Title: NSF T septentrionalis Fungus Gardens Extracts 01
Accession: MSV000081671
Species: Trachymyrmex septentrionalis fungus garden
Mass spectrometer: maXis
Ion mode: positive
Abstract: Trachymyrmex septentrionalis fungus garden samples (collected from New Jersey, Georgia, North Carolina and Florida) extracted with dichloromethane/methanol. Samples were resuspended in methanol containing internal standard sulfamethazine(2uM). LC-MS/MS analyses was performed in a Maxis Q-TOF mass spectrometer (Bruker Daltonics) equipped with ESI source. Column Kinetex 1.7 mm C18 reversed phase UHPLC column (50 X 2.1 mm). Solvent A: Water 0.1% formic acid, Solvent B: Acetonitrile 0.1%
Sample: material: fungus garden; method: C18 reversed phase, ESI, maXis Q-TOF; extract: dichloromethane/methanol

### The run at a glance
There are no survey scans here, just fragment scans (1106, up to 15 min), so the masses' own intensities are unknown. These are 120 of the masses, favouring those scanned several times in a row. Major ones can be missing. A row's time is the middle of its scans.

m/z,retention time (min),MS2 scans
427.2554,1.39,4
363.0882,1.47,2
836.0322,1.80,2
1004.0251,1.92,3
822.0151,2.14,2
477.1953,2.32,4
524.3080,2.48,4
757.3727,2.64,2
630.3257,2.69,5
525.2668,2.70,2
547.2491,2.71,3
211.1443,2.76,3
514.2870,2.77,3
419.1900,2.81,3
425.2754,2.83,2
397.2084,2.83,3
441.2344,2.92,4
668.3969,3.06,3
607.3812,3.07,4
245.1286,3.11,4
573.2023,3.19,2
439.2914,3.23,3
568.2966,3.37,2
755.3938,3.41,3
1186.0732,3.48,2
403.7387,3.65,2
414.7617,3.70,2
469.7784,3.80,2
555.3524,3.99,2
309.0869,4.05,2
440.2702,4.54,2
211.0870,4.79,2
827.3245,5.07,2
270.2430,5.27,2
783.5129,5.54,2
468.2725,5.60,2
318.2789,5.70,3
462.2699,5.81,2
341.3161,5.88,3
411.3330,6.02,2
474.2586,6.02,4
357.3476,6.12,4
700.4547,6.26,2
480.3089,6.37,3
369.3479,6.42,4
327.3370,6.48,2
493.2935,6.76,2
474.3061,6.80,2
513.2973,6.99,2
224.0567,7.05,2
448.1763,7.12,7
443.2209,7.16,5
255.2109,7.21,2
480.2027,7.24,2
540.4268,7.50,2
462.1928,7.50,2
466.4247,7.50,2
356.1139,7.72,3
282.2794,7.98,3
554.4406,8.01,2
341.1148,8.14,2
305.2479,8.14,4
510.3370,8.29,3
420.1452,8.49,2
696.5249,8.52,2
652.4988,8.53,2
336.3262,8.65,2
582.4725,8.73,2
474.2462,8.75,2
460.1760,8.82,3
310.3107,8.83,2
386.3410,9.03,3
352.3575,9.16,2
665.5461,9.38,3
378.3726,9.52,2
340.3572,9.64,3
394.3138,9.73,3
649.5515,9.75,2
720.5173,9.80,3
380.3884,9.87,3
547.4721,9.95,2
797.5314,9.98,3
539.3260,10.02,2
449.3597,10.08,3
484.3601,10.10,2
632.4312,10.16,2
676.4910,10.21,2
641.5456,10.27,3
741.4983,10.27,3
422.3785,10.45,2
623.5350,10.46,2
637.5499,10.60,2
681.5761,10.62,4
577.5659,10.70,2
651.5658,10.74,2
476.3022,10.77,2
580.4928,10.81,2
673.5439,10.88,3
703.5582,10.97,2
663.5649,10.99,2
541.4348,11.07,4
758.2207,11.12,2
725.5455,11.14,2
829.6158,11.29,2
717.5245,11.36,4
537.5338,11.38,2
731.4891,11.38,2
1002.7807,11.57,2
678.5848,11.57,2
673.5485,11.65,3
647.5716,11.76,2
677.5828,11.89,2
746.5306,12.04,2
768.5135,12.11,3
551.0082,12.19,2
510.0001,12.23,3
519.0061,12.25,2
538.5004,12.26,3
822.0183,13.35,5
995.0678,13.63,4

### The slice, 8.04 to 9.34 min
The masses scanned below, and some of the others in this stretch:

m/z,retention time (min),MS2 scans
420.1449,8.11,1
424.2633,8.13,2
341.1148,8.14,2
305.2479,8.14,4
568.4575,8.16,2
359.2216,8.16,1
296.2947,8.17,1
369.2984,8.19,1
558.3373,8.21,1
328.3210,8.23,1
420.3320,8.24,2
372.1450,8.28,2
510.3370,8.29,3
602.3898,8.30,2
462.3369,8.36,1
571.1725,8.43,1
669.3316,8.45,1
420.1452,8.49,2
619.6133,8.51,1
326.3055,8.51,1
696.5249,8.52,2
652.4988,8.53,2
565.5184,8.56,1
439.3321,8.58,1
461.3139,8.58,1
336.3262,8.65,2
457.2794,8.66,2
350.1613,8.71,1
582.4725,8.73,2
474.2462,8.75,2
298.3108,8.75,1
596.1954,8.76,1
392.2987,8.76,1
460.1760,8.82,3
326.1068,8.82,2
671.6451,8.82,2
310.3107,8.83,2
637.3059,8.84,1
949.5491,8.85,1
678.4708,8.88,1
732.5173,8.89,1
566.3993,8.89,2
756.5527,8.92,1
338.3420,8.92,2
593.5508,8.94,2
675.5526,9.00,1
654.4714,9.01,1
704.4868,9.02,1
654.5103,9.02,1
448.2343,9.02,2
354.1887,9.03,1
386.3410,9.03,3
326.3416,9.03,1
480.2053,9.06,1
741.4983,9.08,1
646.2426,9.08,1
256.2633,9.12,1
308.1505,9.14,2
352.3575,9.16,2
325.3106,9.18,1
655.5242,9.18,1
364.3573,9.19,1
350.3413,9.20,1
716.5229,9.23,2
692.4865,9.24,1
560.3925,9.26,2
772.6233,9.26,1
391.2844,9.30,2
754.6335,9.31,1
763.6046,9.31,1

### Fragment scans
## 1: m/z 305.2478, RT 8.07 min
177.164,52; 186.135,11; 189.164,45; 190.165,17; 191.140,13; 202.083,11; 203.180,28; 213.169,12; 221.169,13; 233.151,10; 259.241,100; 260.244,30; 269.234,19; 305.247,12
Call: Best ion formula, uncertain: C20H33O2+. This scan alone may not settle the call. Estimated probability 0.85.
Peak formulas, by exact mass: 177.164 = C13H21+; 189.164 = C14H21+; 203.180 = C15H23+; 259.241 = C19H31+ loss of CH2O2; 305.247 = precursor
Possible structures for C20H32O2 [M+H]+ (probability): 8(14)-Abietenic acid, CC(C)C1C=C2CCC3C(C)(C(=O)O)CCCC3(C)C2CC1, p=8%; CCC1(C)CCC2(C)C(CCC3C4(C)CCCC32OC4=O)C1, p=7%; CCC1(C)C=C2CCC3C(C)(C(=O)O)CCCC3(C)C2CC1, p=6%; not listed, p=79%

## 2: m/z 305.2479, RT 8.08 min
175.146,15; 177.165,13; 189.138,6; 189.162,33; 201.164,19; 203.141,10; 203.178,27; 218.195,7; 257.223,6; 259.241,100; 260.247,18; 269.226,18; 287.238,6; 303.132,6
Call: Best ion formula, uncertain: C20H33O2+. This scan alone may not settle the call. Estimated probability 0.85.
Peak formulas, by exact mass: 177.165 = C13H21+; 201.164 = C15H21+; 259.241 = C19H31+ loss of CH2O2; 269.226 = C20H29+ loss of 2 H2O
Possible structures for C20H32O2 [M+H]+ (probability): 8(14)-Abietenic acid, CC(C)C1C=C2CCC3C(C)(C(=O)O)CCCC3(C)C2CC1, p=8%; CCC1(C)CCC2(C)C(CCC3C4(C)CCCC32OC4=O)C1, p=7%; CCC1(C)C=C2CCC3C(C)(C(=O)O)CCCC3(C)C2CC1, p=6%; not listed, p=79%

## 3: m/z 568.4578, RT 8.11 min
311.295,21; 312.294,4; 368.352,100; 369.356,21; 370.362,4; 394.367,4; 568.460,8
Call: Ion C33H62NO6+, likely [M+H]+ of C33H61NO6; structure open. Estimated probability 0.84.
Peak formulas, by exact mass: 311.295 = C20H39O2+; 368.352 = C23H46NO2+; 394.367 = C25H48NO2+; 568.460 = precursor
Possible structures for C33H61NO6 [M+H]+ (probability): CCCCCCCCCCCCCCCCCC(=O)OCCN1C(C)(C)CC(OC(=O)CCC(=O)O)CC1(C)C (in silico), p=21%; not listed, p=79%

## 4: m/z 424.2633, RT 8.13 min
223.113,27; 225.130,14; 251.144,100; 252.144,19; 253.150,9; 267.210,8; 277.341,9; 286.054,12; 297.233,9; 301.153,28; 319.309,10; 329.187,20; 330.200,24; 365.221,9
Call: Composition C30H34NO+; not identified further. This scan alone may not settle the call.

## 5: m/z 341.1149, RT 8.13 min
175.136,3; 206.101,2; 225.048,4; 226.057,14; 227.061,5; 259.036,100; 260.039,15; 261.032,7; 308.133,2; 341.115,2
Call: Ion C19H21N2S2+, likely [M+H]+ of C19H20N2S2; structure open. Estimated probability 0.98. Likely class: Benzothiazoles.
Peak formulas, by exact mass: 259.036 = C13H11N2S2+ loss of C6H10; 341.115 = precursor

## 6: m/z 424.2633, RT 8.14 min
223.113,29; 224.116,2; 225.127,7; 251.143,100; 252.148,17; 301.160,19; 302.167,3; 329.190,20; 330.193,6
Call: Ion C30H34NO+, likely [M+NH4]+ of C30H30O; structure open. Estimated probability 0.94.
Peak formulas, by exact mass: 225.127 = C16H17O+; 251.143 = C18H19O+; 301.160 = C22H21O+; 329.190 = C24H25O+ loss of C6H9N
Possible structures for C30H30O [M+NH4]+ (probability): 2,4,6-tris(1-phenylethyl)phenol, CC(c1ccccc1)c1cc(C(C)c2ccccc2)c(O)c(C(C)c2ccccc2)c1, p=29%; 2,3,6-tris(1-phenylethyl)phenol, CC(c1ccccc1)c1ccc(C(C)c2ccccc2)c(C(C)c2ccccc2)c1O, p=8%; 2,4,5-tris(1-phenylethyl)phenol, CC(c1ccccc1)c1cc(C(C)c2ccccc2)c(C(C)c2ccccc2)cc1O, p=7%; not listed, p=56%

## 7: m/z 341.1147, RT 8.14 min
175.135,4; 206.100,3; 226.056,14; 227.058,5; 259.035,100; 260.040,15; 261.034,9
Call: Ion C19H21N2S2+, likely [M+H]+ of C19H20N2S2; structure open. Estimated probability 0.98. Likely class: Benzothiazoles.
Peak formulas, by exact mass: 226.056 = C13H10N2S+•; 259.035 = C13H11N2S2+ loss of C6H10

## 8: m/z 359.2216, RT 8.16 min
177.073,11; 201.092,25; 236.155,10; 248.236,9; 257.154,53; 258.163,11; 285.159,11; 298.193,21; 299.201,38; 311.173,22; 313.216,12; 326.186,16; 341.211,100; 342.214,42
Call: Composition C22H31O4+; not identified further. Estimated probability 1.00.
Peak formulas, by exact mass: 257.154 = C17H21O2+; 298.193 = C20H26O2+•; 299.201 = C20H27O2+ loss of C2H4O2; 313.216 = C21H29O2+ loss of CH2O2; 341.211 = C22H29O3+ loss of H2O

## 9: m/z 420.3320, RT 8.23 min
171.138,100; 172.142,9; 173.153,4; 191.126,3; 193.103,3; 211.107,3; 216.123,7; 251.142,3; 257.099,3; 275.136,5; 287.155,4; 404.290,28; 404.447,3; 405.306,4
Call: Best ion formula, uncertain: C22H46NO6+. This scan alone may not settle the call. Estimated probability 0.72.
Peak formulas, by exact mass: 171.138 = C10H19O2+; 173.153 = C10H21O2+; 216.123 = C10H18NO4+

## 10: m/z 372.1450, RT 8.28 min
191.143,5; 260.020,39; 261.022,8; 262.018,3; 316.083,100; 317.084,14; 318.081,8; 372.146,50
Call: Ion C21H26NOS2+, likely [M+H]+ of C21H25NOS2; structure open. Estimated probability 0.93. Likely class: Benzothiazoles.
Peak formulas, by exact mass: 191.143 = C13H19O+; 260.020 = C13H10NOS2+; 316.083 = C17H18NOS2+ loss of C4H8; 372.146 = precursor
Possible structures for C21H25NOS2 [M+H]+ (probability): CC(C)(C)c1cc(Sc2nc3ccccc3s2)cc(C(C)(C)C)c1O (in silico), p=19%; CC(C)(C)c1cc(Sc2nc3ccccc3s2)c(O)c(C(C)(C)C)c1 (in silico), p=4%; not listed, p=77%

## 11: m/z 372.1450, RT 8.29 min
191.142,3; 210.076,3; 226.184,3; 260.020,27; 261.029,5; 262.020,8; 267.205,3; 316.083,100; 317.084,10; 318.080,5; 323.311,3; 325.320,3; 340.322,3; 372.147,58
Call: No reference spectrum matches. Formula: undetermined. Mass differences fit C4H8 to 316.083.

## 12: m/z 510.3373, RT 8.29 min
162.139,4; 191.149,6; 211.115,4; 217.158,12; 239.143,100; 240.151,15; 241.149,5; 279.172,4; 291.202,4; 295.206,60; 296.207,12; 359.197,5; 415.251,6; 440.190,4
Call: Ion C35H44NO2+, likely [M+NH4]+ of C35H40O2; structure open. Estimated probability 0.72.
Peak formulas, by exact mass: 217.158 = C15H21O+; 239.143 = C17H19O+; 240.151 = C17H20O+•; 295.206 = C21H27O+

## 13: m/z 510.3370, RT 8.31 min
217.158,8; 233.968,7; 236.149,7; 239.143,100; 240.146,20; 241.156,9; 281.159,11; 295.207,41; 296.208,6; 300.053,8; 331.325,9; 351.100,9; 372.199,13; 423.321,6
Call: Ion C35H44NO2+, likely [M+NH4]+ of C35H40O2; structure open. This scan alone may not settle the call. Estimated probability 0.70.
Peak formulas, by exact mass: 217.158 = C15H21O+; 239.143 = C17H19O+; 295.207 = C21H27O+

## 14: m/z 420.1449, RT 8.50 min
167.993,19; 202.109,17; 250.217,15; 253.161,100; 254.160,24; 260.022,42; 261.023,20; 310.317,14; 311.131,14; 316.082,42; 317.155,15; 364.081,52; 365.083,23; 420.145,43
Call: Best ion formula, uncertain: C25H26NOS2+. This scan alone may not settle the call. Some main peaks are unassigned, so the spectrum may be mixed.

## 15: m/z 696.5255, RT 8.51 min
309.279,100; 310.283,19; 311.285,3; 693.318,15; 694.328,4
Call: Likely CCCCCCCCC=CCCCCCCCC(=O)OCCOCCOCCOCCOCCOCCOCCOCCOCCO or a close isomer (C36H70O11, [M+NH4]+). Estimated probability 0.75.
Peak formulas, by exact mass: 309.279 = C20H37O2+

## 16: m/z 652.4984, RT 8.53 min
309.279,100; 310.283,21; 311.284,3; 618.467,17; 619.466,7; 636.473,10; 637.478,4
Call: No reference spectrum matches. Tentative formulas, best first: C34H70NO10+, score 0.09.

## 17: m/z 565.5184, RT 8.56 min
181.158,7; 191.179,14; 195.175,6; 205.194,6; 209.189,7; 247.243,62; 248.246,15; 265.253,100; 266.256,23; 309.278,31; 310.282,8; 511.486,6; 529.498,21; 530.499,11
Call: Composition C36H69O4+; not identified further. Estimated probability 1.00. Likely class: Fatty Acyls.
Peak formulas, by exact mass: 181.158 = C12H21O+; 191.179 = C14H23+; 195.175 = C13H23O+; 209.189 = C14H25O+; 247.243 = C18H31+; 265.253 = C18H33O+; 309.278 = C20H37O2+; 511.486 = C36H63O+ loss of 3 H2O; 529.498 = C36H65O2+ loss of 2 H2O

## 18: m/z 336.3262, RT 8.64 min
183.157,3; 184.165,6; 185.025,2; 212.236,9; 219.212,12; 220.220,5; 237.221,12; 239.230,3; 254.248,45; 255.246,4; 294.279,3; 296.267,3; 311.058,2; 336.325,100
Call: Composition C22H42NO+; not identified further. This scan alone may not settle the call. Estimated probability 0.91.
Peak formulas, by exact mass: 212.236 = C14H30N+; 237.221 = C16H29O+ loss of C6H13N; 254.248 = C16H32NO+ loss of C6H10; 294.279 = C19H36NO+ loss of C3H6; 336.325 = precursor

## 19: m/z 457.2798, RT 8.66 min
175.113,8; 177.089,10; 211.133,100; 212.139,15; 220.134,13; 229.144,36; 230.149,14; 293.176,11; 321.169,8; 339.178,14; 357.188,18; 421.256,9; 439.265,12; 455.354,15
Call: Best ion formula, uncertain: C24H41O8+. Estimated probability 0.59.
Peak formulas, by exact mass: 211.133 = C12H19O3+; 229.144 = C12H21O4+; 293.176 = C17H25O4+; 421.256 = C24H37O6+ loss of 2 H2O

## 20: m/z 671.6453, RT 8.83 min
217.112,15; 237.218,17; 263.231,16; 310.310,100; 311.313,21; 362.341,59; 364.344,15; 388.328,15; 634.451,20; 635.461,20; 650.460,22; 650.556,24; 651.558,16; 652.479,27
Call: Best ion formula, uncertain: C44H83N2O2+. This ion alone may not settle the call. Some main peaks are unassigned, so the spectrum may be mixed.

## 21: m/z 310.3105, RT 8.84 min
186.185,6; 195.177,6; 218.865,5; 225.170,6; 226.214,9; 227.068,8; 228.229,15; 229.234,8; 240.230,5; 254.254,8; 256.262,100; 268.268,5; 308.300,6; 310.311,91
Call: Best ion formula, uncertain: C20H40NO+. Estimated probability 0.68.
Peak formulas, by exact mass: 186.185 = C11H24NO+; 256.262 = C16H34NO+ loss of C4H6; 310.311 = precursor

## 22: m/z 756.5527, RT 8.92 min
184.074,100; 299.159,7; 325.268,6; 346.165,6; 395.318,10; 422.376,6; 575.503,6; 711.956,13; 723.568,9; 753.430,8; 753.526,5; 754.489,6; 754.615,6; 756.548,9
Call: [M+H]+ of PC 34:3, C42H78NO8P (rule-based lipid annotation).
Peak formulas, by exact mass: 184.074 = C5H15NO4P+; 346.165 = C19H24NO5+; 395.318 = C27H41NO+•; 422.376 = C23H53NO3P+; 575.503 = C37H67O4+; 756.548 = precursor

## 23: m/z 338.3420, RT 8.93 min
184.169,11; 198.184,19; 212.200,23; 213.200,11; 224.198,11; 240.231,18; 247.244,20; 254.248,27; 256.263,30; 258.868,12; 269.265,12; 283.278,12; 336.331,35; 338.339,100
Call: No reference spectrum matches. Formula: undetermined.

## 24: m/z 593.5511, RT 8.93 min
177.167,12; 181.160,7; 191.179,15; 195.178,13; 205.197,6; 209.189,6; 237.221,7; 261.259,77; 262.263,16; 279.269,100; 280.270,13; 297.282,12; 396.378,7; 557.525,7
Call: Composition C38H73O4+; not identified further. This scan alone may not settle the call.

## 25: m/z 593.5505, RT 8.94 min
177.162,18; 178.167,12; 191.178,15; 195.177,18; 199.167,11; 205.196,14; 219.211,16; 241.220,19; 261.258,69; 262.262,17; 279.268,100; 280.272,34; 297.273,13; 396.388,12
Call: Composition C38H73O4+; not identified further. Estimated probability 0.93. Likely class: Fatty Acyls.
Peak formulas, by exact mass: 205.196 = C15H25+; 219.211 = C16H27+; 261.258 = C19H33+; 279.268 = C19H35O+

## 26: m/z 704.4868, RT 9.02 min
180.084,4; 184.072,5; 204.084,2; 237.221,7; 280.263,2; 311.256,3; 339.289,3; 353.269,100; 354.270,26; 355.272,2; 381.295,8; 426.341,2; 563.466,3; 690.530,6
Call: Best ion formula, uncertain: C37H71NO9P+. Estimated probability 0.57.
Peak formulas, by exact mass: 237.221 = C16H29O+; 353.269 = C21H37O4+

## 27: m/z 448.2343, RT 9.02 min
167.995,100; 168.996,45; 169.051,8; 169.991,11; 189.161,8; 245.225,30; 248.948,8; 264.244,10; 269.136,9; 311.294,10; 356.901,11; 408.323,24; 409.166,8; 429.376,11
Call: Best ion formula, uncertain: C25H38NO2S2+. This scan alone may not settle the call.

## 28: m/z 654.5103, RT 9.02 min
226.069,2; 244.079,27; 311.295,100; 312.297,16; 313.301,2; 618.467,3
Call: Likely CCCCCCCCCCCCCCCCCC(=O)OCCOCCOCCOCCOCCOCCOCCOCCO or a close isomer (C34H68O10, [M+NH4]+). Estimated probability 0.71. Likely class: Fatty Acyls.
Peak formulas, by exact mass: 311.295 = C20H39O2+

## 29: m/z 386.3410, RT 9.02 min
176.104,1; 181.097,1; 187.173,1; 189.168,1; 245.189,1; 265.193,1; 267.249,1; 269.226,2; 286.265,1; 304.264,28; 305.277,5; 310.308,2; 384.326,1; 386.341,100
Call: Best ion formula, uncertain: C26H44NO+. Estimated probability 0.81.
Peak formulas, by exact mass: 269.226 = C20H29+; 304.264 = C20H34NO+ loss of C6H10; 386.341 = precursor
Possible structures for C26H43NO [M+H]+ (probability): C=C1CCC2C(CC)(CCC3C(C)(C(=O)NC4CCCCC4)CCCC23C)C1, p=10%; C=CC1(C)CCC2C(CCC3C(C)(C(=O)NC4CCCCC4)CCCC23C)C1, p=4%; not listed, p=86%

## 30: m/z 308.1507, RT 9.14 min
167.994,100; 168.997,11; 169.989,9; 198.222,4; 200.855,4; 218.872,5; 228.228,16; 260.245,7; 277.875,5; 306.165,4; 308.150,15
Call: Best ion formula, uncertain: C17H26NS2+. This scan alone may not settle the call. Estimated probability 0.68.
Peak formulas, by exact mass: 167.994 = C7H6NS2+; 308.150 = precursor
Possible structures for C17H25NS2 [M+H]+ (probability): 2-decylsulfanyl-1,3-benzothiazole, CCCCCCCCCCSc1nc2ccccc2s1, p=24%; not listed, p=76%

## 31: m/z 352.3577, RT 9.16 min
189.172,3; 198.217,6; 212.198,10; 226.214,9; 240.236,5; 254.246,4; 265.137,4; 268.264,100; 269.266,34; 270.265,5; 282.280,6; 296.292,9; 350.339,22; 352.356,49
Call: Tentatively amylamine-C18:1, CCCCCCCCC=CCCCCCCCC(=O)NCCCCC or a related isomer (C23H45NO, [M+H]+). This scan alone may not settle the call. Estimated probability 0.54.
Peak formulas, by exact mass: 268.264 = C17H34NO+ loss of C6H12; 282.280 = C18H36NO+ loss of C5H10; 352.356 = precursor

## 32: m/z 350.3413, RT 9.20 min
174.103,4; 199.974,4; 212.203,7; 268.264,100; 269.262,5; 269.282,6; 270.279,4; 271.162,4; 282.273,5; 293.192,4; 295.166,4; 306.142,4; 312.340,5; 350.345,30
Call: Best ion formula, uncertain: C23H44NO+. Estimated probability 0.54.
Peak formulas, by exact mass: 268.264 = C17H34NO+ loss of C6H10; 270.279 = C17H36NO+ loss of C6H8; 350.345 = precursor

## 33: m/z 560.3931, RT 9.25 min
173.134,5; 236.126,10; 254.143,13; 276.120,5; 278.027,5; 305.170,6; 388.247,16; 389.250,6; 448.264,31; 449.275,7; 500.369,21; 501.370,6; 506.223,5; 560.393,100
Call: Best ion formula, uncertain: C31H55NNaO6+. This scan alone may not settle the call.

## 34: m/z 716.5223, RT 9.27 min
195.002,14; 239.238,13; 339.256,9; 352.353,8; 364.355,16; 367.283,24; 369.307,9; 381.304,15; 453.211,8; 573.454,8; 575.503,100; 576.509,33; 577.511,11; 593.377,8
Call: phosphatidylethanolamine; PE 34:2; C39H74NO8P; [M+H]+.
Peak formulas, by exact mass: 239.238 = C16H31O+; 364.355 = C24H46NO+; 367.283 = C22H39O4+; 381.304 = C26H39NO+•; 575.503 = C37H67O4+

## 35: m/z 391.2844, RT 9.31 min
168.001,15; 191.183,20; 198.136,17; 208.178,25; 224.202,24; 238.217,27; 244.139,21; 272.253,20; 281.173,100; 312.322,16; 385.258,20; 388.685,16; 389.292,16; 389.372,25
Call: Best ion formula, uncertain: C24H39O4+. This scan alone may not settle the call. Some main peaks are unassigned, so the spectrum may be mixed.

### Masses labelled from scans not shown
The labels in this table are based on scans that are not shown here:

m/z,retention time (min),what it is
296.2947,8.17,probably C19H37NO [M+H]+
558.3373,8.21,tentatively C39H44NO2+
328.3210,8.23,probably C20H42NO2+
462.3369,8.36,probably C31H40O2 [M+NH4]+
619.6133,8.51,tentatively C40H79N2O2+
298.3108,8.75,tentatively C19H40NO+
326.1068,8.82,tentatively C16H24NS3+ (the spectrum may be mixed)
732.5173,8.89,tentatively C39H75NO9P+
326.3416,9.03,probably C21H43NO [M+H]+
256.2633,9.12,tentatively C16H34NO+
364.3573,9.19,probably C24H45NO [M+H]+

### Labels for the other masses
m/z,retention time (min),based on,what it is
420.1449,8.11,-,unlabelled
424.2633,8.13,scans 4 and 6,probably C30H30O [M+NH4]+
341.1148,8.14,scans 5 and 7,probably C19H20N2S2 [M+H]+
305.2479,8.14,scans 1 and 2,tentatively C20H33O2+
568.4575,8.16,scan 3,probably C33H61NO6 [M+H]+
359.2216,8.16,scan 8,C22H31O4+
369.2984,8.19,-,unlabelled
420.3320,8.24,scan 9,tentatively C22H46NO6+
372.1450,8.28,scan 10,probably C21H25NOS2 [M+H]+
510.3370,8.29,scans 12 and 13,probably C35H40O2 [M+NH4]+
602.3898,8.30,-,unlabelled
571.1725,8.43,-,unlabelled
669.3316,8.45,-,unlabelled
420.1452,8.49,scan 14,tentatively C25H26NOS2+ (the spectrum may be mixed)
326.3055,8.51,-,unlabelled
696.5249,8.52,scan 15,"likely CCCCCCCCC=CCCCCCCCC(=O)OCCOCCOCCOCCOCCOCCOCCOCCOCCO or an isomer, C36H70O11 [M+NH4]+, usually a lab contaminant"
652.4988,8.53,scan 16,unlabelled
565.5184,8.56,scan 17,C36H69O4+
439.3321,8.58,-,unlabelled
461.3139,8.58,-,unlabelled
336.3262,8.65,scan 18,probably C22H42NO+
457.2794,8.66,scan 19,tentatively C24H41O8+
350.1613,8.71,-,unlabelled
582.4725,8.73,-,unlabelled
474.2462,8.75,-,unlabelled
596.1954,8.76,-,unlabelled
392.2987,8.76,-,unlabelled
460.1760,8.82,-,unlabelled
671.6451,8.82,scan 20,tentatively C44H83N2O2+ (the spectrum may be mixed)
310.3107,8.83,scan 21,tentatively C20H40NO+
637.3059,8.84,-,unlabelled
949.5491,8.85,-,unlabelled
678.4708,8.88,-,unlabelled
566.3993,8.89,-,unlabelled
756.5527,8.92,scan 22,"PC 34:3, C42H78NO8P [M+H]+"
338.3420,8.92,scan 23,unlabelled
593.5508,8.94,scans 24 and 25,probably C38H73O4+
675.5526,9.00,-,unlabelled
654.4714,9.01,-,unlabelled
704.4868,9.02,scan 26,tentatively C37H71NO9P+
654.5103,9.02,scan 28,"likely CCCCCCCCCCCCCCCCCC(=O)OCCOCCOCCOCCOCCOCCOCCOCCO or an isomer, C34H68O10 [M+NH4]+, usually a lab contaminant"
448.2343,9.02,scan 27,tentatively C25H38NO2S2+
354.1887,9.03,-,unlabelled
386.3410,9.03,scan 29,tentatively C26H44NO+
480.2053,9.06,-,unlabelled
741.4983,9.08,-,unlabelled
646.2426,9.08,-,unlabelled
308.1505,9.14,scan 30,tentatively C17H26NS2+
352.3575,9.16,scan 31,"tentatively amylamine-C18:1 or an isomer, C23H45NO [M+H]+, usually a lab contaminant"
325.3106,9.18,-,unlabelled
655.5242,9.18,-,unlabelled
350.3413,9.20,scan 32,tentatively C23H44NO+
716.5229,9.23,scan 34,"PE 34:2, C39H74NO8P [M+H]+"
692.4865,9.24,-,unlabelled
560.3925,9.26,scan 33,tentatively C31H55NNaO6+
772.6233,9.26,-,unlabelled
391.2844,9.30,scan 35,tentatively C24H39O4+ (the spectrum may be mixed)
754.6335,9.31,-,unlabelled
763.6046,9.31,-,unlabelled